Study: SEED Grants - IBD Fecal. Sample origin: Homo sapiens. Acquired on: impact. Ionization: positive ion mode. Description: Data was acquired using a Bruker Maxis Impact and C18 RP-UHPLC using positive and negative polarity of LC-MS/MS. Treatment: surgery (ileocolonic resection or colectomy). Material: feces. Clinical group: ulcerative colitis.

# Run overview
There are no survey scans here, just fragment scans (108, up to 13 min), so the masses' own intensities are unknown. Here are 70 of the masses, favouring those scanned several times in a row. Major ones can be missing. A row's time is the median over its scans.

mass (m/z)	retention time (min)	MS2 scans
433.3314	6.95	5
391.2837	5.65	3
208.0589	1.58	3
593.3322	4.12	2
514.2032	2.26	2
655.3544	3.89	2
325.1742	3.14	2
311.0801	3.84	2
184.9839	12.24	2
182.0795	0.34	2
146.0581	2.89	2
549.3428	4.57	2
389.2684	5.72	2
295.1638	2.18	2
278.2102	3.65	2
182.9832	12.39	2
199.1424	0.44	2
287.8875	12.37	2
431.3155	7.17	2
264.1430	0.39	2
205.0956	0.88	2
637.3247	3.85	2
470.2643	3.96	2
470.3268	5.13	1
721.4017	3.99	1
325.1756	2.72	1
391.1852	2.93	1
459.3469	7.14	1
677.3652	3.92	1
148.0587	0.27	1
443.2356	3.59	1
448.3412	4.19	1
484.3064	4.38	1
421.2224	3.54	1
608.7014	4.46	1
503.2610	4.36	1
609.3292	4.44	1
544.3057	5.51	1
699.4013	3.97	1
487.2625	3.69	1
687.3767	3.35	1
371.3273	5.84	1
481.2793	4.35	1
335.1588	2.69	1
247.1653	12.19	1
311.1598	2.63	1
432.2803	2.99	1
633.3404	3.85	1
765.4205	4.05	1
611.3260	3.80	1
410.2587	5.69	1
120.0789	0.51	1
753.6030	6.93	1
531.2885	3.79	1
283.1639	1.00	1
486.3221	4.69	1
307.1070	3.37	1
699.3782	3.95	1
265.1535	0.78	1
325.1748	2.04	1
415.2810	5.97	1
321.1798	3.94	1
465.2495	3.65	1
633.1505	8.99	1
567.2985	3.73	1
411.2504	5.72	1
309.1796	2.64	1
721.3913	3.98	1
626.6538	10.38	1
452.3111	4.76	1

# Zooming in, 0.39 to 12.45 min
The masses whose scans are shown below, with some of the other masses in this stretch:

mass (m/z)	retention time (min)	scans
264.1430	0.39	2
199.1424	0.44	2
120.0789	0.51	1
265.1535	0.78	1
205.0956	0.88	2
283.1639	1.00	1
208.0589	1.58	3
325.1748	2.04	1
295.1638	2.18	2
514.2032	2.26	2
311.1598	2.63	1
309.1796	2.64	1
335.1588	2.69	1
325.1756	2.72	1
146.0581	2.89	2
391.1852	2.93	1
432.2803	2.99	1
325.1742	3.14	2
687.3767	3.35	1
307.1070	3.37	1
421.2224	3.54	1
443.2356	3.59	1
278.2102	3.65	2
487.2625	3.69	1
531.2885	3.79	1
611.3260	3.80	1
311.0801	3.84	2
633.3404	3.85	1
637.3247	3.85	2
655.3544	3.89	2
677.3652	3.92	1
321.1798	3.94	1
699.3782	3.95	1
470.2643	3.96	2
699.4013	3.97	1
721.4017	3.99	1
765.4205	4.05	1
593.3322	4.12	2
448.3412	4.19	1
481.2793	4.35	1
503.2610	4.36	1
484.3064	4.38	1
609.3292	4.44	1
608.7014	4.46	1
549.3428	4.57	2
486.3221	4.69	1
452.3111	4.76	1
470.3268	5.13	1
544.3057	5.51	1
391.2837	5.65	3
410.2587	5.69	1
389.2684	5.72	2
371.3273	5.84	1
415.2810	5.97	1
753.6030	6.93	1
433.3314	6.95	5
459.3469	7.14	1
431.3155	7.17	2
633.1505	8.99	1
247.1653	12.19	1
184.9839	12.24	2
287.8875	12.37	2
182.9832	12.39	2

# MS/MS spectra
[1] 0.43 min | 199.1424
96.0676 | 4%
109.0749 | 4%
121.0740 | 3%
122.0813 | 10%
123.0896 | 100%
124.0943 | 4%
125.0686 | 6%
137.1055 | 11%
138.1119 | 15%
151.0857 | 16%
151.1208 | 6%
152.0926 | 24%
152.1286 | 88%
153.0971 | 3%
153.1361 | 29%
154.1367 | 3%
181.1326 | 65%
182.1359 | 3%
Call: Ion C10H19N2O2+, likely [M+H]+ of C10H18N2O2; structure open. Confidence 0.82.
Fragment ions:
109.0749 C6H9N2+ (C4H10O2 lost)
123.0896 C7H11N2+ (C3H8O2 lost)
125.0686 C6H9N2O+ (C4H10O lost)
137.1055 C8H13N2+ (C2H6O2 lost)
151.0857 C8H11N2O+
151.1208 C9H15N2+ (CH4O2 lost)
153.1361 C9H17N2+ (CH2O2 lost)
181.1326 C10H17N2O+ (H2O lost)

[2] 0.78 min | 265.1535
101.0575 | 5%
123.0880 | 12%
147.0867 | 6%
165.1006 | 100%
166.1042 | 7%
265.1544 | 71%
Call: Formula candidates: C14H21N2O3+, score 0.29.

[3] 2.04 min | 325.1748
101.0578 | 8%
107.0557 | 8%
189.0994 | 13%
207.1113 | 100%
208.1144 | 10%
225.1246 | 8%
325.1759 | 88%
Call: Formula candidates: C16H25N2O5+, score 0.37.

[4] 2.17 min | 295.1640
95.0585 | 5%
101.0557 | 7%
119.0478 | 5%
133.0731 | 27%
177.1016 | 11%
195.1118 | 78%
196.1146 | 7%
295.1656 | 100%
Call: Formula candidates: C15H23N2O4+, score 0.23.

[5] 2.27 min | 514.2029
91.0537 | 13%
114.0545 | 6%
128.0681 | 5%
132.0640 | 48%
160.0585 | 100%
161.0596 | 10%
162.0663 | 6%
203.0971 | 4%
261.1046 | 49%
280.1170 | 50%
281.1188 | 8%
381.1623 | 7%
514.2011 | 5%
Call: Likely O=C(O)CN(CCN(CC(=O)O)CC(=O)O)CCN(CC(=O)O)C(COCc1ccccc1)C(=O)O (C22H31N3O11, [M+H]+). Confidence 0.73.
Fragment ions:
91.0537 C7H7+ benzyl/tropylium
114.0545 C5H8NO2+
128.0681 C6H10NO2+
132.0640 C5H10NO3+
160.0585 C6H10NO4+ from *CCN(CC(=O)O)CC(=O)O
261.1046 C10H17N2O6+ from *CCN(CCN(CC(=O)O)CC(=O)O)CC(=O)O
381.1623 C18H25N2O7+ from *CCN(CCN(CC(=O)O)C(COCc1ccccc1)C(=O)O)CC(=O)O
514.2011 precursor
Candidates for C22H31N3O11 [M+H]+, with the chance of each:
O=C(O)CN(CCN(CC(=O)O)CC(=O)O)CCN(CC(=O)O)C(COCc1ccccc1)C(=O)O 73%
none of these 27%

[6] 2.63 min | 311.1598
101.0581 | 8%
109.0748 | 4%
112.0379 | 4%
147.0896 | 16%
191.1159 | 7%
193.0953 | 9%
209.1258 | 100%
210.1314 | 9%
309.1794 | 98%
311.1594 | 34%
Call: Ion C15H23N2O5+, likely [M+H]+ of C15H22N2O5; structure open. This scan alone may not settle the call. Confidence 0.76.
Fragment ions:
101.0581 C5H9O2+
147.0896 C9H11N2+
191.1159 C11H15N2O+
193.0953 C10H13N2O2+
209.1258 C11H17N2O2+
311.1594 precursor

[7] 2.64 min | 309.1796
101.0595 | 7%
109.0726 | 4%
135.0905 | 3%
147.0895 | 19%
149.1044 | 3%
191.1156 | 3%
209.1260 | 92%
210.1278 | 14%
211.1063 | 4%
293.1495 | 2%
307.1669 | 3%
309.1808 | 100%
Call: Small ions: 101.0595 C5H9O2+. Formula candidates: C16H25N2O4+, score 0.33.

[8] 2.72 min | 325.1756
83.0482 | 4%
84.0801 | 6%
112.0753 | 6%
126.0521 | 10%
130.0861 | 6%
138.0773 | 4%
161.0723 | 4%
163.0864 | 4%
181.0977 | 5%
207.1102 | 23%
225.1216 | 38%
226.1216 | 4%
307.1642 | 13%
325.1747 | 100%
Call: Ion formula probably C16H25N2O5+. This scan alone may not settle the call. Confidence 0.78.
Fragment ions:
83.0482 C5H7O+
84.0801 C5H10N+
112.0753 C6H10NO+
130.0861 C6H12NO2+
207.1102 C11H15N2O2+
225.1216 C11H17N2O3+
226.1216 C15H16NO+
307.1642 C16H23N2O4+ (H2O lost)
325.1747 precursor

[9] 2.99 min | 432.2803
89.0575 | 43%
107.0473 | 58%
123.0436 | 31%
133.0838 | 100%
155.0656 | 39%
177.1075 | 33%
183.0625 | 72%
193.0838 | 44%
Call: Likely Nonaethylene glycol, OCCOCCOCCOCCOCCOCCOCCOCCOCCO (C18H38O10, [M+NH4]+). Confidence 0.73.
Fragment ions:
89.0575 C4H9O2+ from *CCOCCO
107.0473 C7H7O+
123.0436 C7H7O2+
133.0838 C6H13O3+ from *CCOCCOCCO
183.0625 C9H11O4+
193.0838 C11H13O3+
Candidates for C18H38O10 [M+NH4]+, with the chance of each:
Nonaethylene glycol, OCCOCCOCCOCCOCCOCCOCCOCCOCCO 73%
none of these 27%

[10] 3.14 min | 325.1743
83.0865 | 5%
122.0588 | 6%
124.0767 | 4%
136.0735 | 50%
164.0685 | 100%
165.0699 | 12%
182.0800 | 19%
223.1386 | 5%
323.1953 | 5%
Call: Ion formula probably C16H25N2O5+. This spectrum alone may not be enough to confirm it. Confidence 0.58.
Fragment ions:
122.0588 C7H8NO+
136.0735 C8H10NO+
164.0685 C9H10NO2+
182.0800 C9H12NO3+

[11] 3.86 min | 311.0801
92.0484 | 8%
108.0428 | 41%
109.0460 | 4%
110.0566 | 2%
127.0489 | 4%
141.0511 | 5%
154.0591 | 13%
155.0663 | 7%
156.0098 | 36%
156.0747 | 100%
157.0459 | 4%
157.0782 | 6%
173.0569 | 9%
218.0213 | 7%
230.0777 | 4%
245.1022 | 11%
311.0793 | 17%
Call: Likely Sulfadimethoxine, COc1cc(NS(=O)(=O)c2ccc(N)cc2)nc(OC)n1 (C12H14N4O4S, [M+H]+). Confidence 0.79.
Fragment ions:
92.0484 C6H6N+ from *c1ccc(N)cc1
108.0428 C6H6NO+
127.0489 C5H7N2O2+
154.0591 C6H8N3O2+ from *Nc1cc(OC)nc(OC)n1
156.0098 C6H6NO2S+ from *S(=O)(=O)c1ccc(N)cc1
156.0747 C6H10N3O2+ from *Nc1cc(OC)nc(OC)n1
218.0213 C6H8N3O4S+ from *S(=O)(=O)Nc1cc(OC)nc(OC)n1
245.1022 C12H13N4O2+ (H2O2S lost)
311.0793 precursor
Candidates for C12H14N4O4S [M+H]+, with the chance of each:
Sulfadimethoxine, COc1cc(NS(=O)(=O)c2ccc(N)cc2)nc(OC)n1 79%
sulphamoprine, COc1cc(OC)nc(NS(=O)(=O)c2ccc(N)cc2)n1 9%
Sulfadoxine, COc1ncnc(NS(=O)(=O)c2ccc(N)cc2)c1OC 5%
none of these 7%

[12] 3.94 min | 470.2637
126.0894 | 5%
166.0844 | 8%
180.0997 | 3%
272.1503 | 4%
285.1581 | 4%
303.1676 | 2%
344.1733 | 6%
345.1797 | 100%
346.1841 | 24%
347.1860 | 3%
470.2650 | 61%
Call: Formula candidates: C26H36N3O5+, score 0.14.

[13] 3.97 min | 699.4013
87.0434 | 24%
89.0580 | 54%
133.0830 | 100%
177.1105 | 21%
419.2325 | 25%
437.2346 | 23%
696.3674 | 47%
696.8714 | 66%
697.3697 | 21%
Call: Small ions: 89.0580 C4H9O2+, 87.0434 C4H7O2+. Often a marker: 89.0580 (polyethylene glycol unit); isomers are possible.

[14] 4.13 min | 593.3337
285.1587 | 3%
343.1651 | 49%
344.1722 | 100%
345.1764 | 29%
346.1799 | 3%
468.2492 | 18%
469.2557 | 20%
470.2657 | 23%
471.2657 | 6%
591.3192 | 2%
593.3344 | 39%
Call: Ion C33H45N4O6+, likely [M+H]+ of C33H44N4O6; structure open. Confidence 0.88. Likely class: Tetrapyrroles and derivatives.
Fragment ions:
343.1651 C24H23O2+
344.1722 C22H22N3O+
468.2492 C31H34NO3+
469.2557 C28H37O6+
470.2657 C31H36NO3+
471.2657 C28H39O6+
Candidates for C33H44N4O6 [M+H]+, with the chance of each:
CCC1=C(C)C(=O)NC1CC1=NC(=Cc2[nH]c(CC3NC(=O)C(CC)C3C)c(C)c2CCC(=O)O)C(CCC(=O)O)=C1C (in silico) 12%
CCC=C(C)C(Cc1[nH]c(C=C2N=C(CC3NC(=O)C(C)=C3CC)C(C)=C2CCC(=O)O)c(CCC(=O)O)c1C)NC=O 4%
none of these 84%

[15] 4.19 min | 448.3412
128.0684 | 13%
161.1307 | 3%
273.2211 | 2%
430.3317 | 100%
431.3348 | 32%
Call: Ion formula C27H46NO4+; adduct and structure open.

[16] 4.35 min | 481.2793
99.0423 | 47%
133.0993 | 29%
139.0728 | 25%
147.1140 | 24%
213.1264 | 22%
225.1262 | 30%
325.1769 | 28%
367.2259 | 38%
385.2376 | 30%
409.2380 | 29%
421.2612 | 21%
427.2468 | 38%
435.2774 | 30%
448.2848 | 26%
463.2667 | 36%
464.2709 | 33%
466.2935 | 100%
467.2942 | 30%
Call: Ion C26H41O8+, likely [M+H]+ of C26H40O8; structure open. This scan alone may not settle the call. Confidence 0.75.
Fragment ions:
99.0423 C5H7O2+
133.0993 C10H13+
139.0728 C8H11O2+
147.1140 C11H15+
213.1264 C15H17O+
225.1262 C16H17O+
427.2468 C26H35O5+ (3 H2O lost)
463.2667 C26H39O7+ (H2O lost)

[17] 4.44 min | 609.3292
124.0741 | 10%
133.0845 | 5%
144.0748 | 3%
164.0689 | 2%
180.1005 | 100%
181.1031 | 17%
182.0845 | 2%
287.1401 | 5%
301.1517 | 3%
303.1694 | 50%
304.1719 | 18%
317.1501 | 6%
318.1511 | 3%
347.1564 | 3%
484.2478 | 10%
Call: Ion C33H45N4O7+, likely [M+H]+ of C33H44N4O7; structure open. Confidence 0.87.
Fragment ions:
124.0741 C7H10NO+
180.1005 C10H14NO2+
287.1401 C21H19O+
317.1501 C22H21O2+

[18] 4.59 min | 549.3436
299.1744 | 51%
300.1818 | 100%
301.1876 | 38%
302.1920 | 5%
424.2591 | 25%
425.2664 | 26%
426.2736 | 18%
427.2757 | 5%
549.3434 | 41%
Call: Ion C32H45N4O4+, likely [M+H]+ of C32H44N4O4; structure open. This scan alone may not settle the call. Confidence 0.89.
Fragment ions:
424.2591 C30H34NO+
425.2664 C27H37O4+
549.3434 precursor

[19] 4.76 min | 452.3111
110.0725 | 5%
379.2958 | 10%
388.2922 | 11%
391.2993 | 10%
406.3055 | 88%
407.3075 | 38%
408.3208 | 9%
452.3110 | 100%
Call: Ion C24H42N3O5+, likely [M+H]+ of C24H41N3O5; structure open. Confidence 0.79.
Fragment ions:
388.2922 C23H38N3O2+ (CH2O2 + H2O lost)
406.3055 C23H40N3O3+ (CH2O2 lost)
408.3208 C23H42N3O3+ (CO2 lost)
452.3110 precursor
Candidates for C24H41N3O5 [M+H]+, with the chance of each:
O=C(O)CCCCCCCCCCCCCCCCC(=O)NC(Cc1cnc[nH]1)C(=O)O (in silico) 17%
none of these 83%

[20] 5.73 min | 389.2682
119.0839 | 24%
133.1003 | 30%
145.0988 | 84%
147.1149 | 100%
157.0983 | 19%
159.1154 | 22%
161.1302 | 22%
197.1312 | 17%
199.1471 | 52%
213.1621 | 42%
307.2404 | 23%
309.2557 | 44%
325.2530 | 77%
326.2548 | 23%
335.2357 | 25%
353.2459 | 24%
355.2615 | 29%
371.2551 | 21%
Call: Tentatively 3,12-Diketocholanic acid, CC(CCC(=O)O)C1CCC2C3CCC4CC(=O)CCC4(C)C3CC(=O)C12C (C24H36O4, [M+H]+). Confidence 0.67. Likely class: Steroids and steroid derivatives.
Fragment ions:
119.0839 C9H11+
133.1003 C10H13+
145.0988 C11H13+
147.1149 C11H15+
157.0983 C12H13+
159.1154 C12H15+
161.1302 C12H17+
197.1312 C15H17+
199.1471 C15H19+
213.1621 C16H21+
307.2404 C23H31+
309.2557 C23H33+ (CH4O4 lost)
335.2357 C24H31O+ (3 H2O lost)
353.2459 C24H33O2+ (2 H2O lost)
371.2551 C24H35O3+ (H2O lost)
Candidates for C24H36O4 [M+H]+, with the chance of each:
3,12-Diketocholanic acid, CC(CCC(=O)O)C1CCC2C3CCC4CC(=O)CCC4(C)C3CC(=O)C12C 67%
7,12-Dioxo-5beta-cholan-24-oic acid, CC(CCC(=O)O)C1CCC2C3C(=O)CC4CCCCC4(C)C3CC(=O)C12C 3%
none of these 30%

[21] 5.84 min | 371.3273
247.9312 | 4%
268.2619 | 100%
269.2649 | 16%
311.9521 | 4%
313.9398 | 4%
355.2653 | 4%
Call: Ion formula probably C21H43N2O3+. Confidence 0.77.
Fragment ions:
268.2619 C17H34NO+

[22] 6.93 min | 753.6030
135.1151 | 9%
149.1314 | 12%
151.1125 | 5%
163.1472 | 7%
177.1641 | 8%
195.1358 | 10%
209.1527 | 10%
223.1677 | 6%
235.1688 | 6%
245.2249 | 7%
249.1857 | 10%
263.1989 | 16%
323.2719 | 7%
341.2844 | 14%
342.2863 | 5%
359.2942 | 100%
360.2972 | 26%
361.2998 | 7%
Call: Ion formula C48H81O6+; adduct and structure open.

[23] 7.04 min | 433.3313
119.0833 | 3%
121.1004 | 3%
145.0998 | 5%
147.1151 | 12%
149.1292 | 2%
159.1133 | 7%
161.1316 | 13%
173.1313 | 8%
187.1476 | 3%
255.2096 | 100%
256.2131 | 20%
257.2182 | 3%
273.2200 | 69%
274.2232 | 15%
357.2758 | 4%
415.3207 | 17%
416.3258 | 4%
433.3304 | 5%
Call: Tentatively Barbourgenin, CC1C2C(CC3C4CCC5CC(O)CCC5(C)C4CCC32C)OC12CCC(CO)CO2 or a related isomer (C27H44O4, [M+H]+). Confidence 0.50.
Fragment ions:
145.0998 C11H13+
147.1151 C11H15+
161.1316 C12H17+
173.1313 C13H17+
255.2096 C19H27+
273.2200 C19H29O+
357.2758 C24H37O2+ (C3H8O2 lost)
433.3304 precursor

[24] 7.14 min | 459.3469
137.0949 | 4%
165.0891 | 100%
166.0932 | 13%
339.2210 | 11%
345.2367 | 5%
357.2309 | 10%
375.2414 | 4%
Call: Ion C29H47O4+, likely [M+H]+ of C29H46O4; structure open. This scan alone may not settle the call. Confidence 0.84.
Fragment ions:
137.0949 C9H13O+
165.0891 C10H13O2+
345.2367 C22H33O3+

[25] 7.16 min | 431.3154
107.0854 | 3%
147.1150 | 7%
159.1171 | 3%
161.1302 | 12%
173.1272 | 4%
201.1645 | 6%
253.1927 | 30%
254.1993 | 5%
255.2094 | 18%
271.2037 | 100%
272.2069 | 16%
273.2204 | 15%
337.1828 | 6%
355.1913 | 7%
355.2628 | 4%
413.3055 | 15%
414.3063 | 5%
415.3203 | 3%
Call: Ion C27H43O4+, likely [M+H]+ of C27H42O4; structure open. Confidence 0.81.
Fragment ions:
147.1150 C11H15+
161.1302 C12H17+
253.1927 C19H25+
255.2094 C19H27+
271.2037 C19H27O+
273.2204 C19H29O+
Candidates for C27H42O4 [M+H]+, with the chance of each:
Isonarthogenin, CC1C2C(CC3C4CC=C5CC(O)CCC5(C)C4CCC32C)OC12CCC(CO)CO2 5%
CC1C2C(CC3C4CCC5CC(O)CCC5(C)C4C=CC32C)OC12CCC(C)(O)CO2 5%
CC(C=O)CCC1(O)OC2CC3C4CC=C5CC(O)CCC5(C)C4CCC3(C)C2C1C 4%
Nuatigenin, CC1C2C(CC3C4CC=C5CC(O)CCC5(C)C4CCC32C)OC12CCC(C)(CO)O2 3%
CC(CCC1OC2CC3C4CC=C5CC(O)CCC5(C)C4CCC3(C)C2C1C)C(=O)O 3%
none of these 80%

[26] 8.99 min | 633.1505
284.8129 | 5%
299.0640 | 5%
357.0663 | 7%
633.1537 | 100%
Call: Likely siloxane background ion. This scan alone may not settle the call. Confidence 0.93.

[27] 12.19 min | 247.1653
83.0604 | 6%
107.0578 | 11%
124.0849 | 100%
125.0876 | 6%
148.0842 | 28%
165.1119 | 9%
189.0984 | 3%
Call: Ion formula probably C12H19N6+. Confidence 0.74.
Fragment ions:
83.0604 C4H7N2+
124.0849 C6H10N3+
148.0842 C8H10N3+ (C4H9N3 lost)
165.1119 C8H13N4+ (C4H6N2 lost)

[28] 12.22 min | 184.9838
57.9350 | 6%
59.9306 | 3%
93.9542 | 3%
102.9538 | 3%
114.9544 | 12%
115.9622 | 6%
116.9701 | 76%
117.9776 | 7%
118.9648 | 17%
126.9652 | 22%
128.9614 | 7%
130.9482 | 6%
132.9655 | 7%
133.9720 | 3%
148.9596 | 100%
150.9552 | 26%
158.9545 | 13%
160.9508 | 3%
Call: Likely inorganic or metal-containing ion. Confidence 0.80.

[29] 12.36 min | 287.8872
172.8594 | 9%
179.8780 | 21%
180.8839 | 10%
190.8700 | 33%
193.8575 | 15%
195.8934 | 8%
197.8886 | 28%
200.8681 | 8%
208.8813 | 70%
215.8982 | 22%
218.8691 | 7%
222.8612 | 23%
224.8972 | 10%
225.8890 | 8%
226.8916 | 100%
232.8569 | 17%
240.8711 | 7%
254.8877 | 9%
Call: Likely inorganic or metal-containing ion. Confidence 0.80.

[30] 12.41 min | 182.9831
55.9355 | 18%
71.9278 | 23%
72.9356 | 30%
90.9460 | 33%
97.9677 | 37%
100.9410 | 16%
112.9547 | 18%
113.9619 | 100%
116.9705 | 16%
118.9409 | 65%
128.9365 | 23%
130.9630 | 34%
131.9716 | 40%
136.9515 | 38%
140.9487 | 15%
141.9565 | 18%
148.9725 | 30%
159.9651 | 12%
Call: Likely inorganic or metal-containing ion. Confidence 0.80.

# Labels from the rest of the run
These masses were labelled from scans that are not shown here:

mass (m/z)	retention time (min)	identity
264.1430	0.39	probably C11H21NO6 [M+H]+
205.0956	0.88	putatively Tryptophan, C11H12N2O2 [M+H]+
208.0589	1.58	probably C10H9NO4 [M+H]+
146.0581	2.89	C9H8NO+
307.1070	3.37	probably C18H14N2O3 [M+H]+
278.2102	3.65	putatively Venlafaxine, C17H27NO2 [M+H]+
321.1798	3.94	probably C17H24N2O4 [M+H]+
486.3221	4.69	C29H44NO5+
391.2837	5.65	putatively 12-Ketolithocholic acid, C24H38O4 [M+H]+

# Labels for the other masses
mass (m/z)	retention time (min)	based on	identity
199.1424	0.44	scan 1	probably C10H18N2O2 [M+H]+
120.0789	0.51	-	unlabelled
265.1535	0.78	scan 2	unlabelled
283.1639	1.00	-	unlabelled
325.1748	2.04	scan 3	unlabelled
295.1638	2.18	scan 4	unlabelled
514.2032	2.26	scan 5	likely O=C(O)CN(CCN(CC(=O)O)CC(=O)O)CCN(CC(=O)O)C(COCc1ccccc1)C(=O)O, C22H31N3O11 [M+H]+
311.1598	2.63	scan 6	probably C15H22N2O5 [M+H]+
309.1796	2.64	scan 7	unlabelled
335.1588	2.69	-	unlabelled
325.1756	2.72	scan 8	tentatively C16H25N2O5+
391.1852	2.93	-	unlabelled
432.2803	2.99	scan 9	likely Nonaethylene glycol, C18H38O10 [M+NH4]+, usually a lab contaminant
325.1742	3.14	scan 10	tentatively C16H25N2O5+
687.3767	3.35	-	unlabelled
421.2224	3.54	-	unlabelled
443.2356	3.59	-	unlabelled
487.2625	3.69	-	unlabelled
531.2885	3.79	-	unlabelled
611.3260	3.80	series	probably an ethoxylated polymer, one of a series 44.026 Da apart in neutral mass
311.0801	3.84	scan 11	likely Sulfadimethoxine, C12H14N4O4S [M+H]+, often an added standard
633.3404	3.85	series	probably an ethoxylated polymer, one of a series 44.026 Da apart in neutral mass
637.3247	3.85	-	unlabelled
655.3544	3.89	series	probably an ethoxylated polymer, one of a series 44.026 Da apart in neutral mass
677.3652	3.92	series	probably an ethoxylated polymer, one of a series 44.026 Da apart in neutral mass
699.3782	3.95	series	probably an ethoxylated polymer, one of a series 44.026 Da apart in neutral mass
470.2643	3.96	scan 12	unlabelled
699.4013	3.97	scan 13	unlabelled
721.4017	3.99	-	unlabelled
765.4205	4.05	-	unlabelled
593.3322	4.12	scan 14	probably C33H44N4O6 [M+H]+
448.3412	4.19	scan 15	probably C27H46NO4+
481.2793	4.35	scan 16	probably C26H40O8 [M+H]+
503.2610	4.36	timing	probably [M+Na]+ of the molecule that gives 481.2793 (C26H40O8)
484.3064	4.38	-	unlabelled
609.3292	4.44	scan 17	probably C33H44N4O7 [M+H]+
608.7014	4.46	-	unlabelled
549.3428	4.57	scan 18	probably C32H44N4O4 [M+H]+
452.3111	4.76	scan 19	probably C24H41N3O5 [M+H]+
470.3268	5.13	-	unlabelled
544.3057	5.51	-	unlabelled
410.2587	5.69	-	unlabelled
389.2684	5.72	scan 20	tentatively 3,12-Diketocholanic acid, C24H36O4 [M+H]+
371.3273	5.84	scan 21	tentatively C21H43N2O3+
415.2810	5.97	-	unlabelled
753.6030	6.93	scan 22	probably C48H81O6+
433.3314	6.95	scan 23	tentatively Barbourgenin or an isomer, C27H44O4 [M+H]+
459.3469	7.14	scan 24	probably C29H46O4 [M+H]+
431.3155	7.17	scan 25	probably C27H42O4 [M+H]+
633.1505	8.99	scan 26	probably a siloxane background ion
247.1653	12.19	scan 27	tentatively C12H19N6+
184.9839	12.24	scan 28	probably an inorganic or metal-containing ion
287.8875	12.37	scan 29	probably an inorganic or metal-containing ion
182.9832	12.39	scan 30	probably an inorganic or metal-containing ion

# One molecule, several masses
- At 4.35 min, 2 masses probably come from one molecule, C26H40O8: 481.2793 [M+H]+ and 503.2610 [M+Na]+.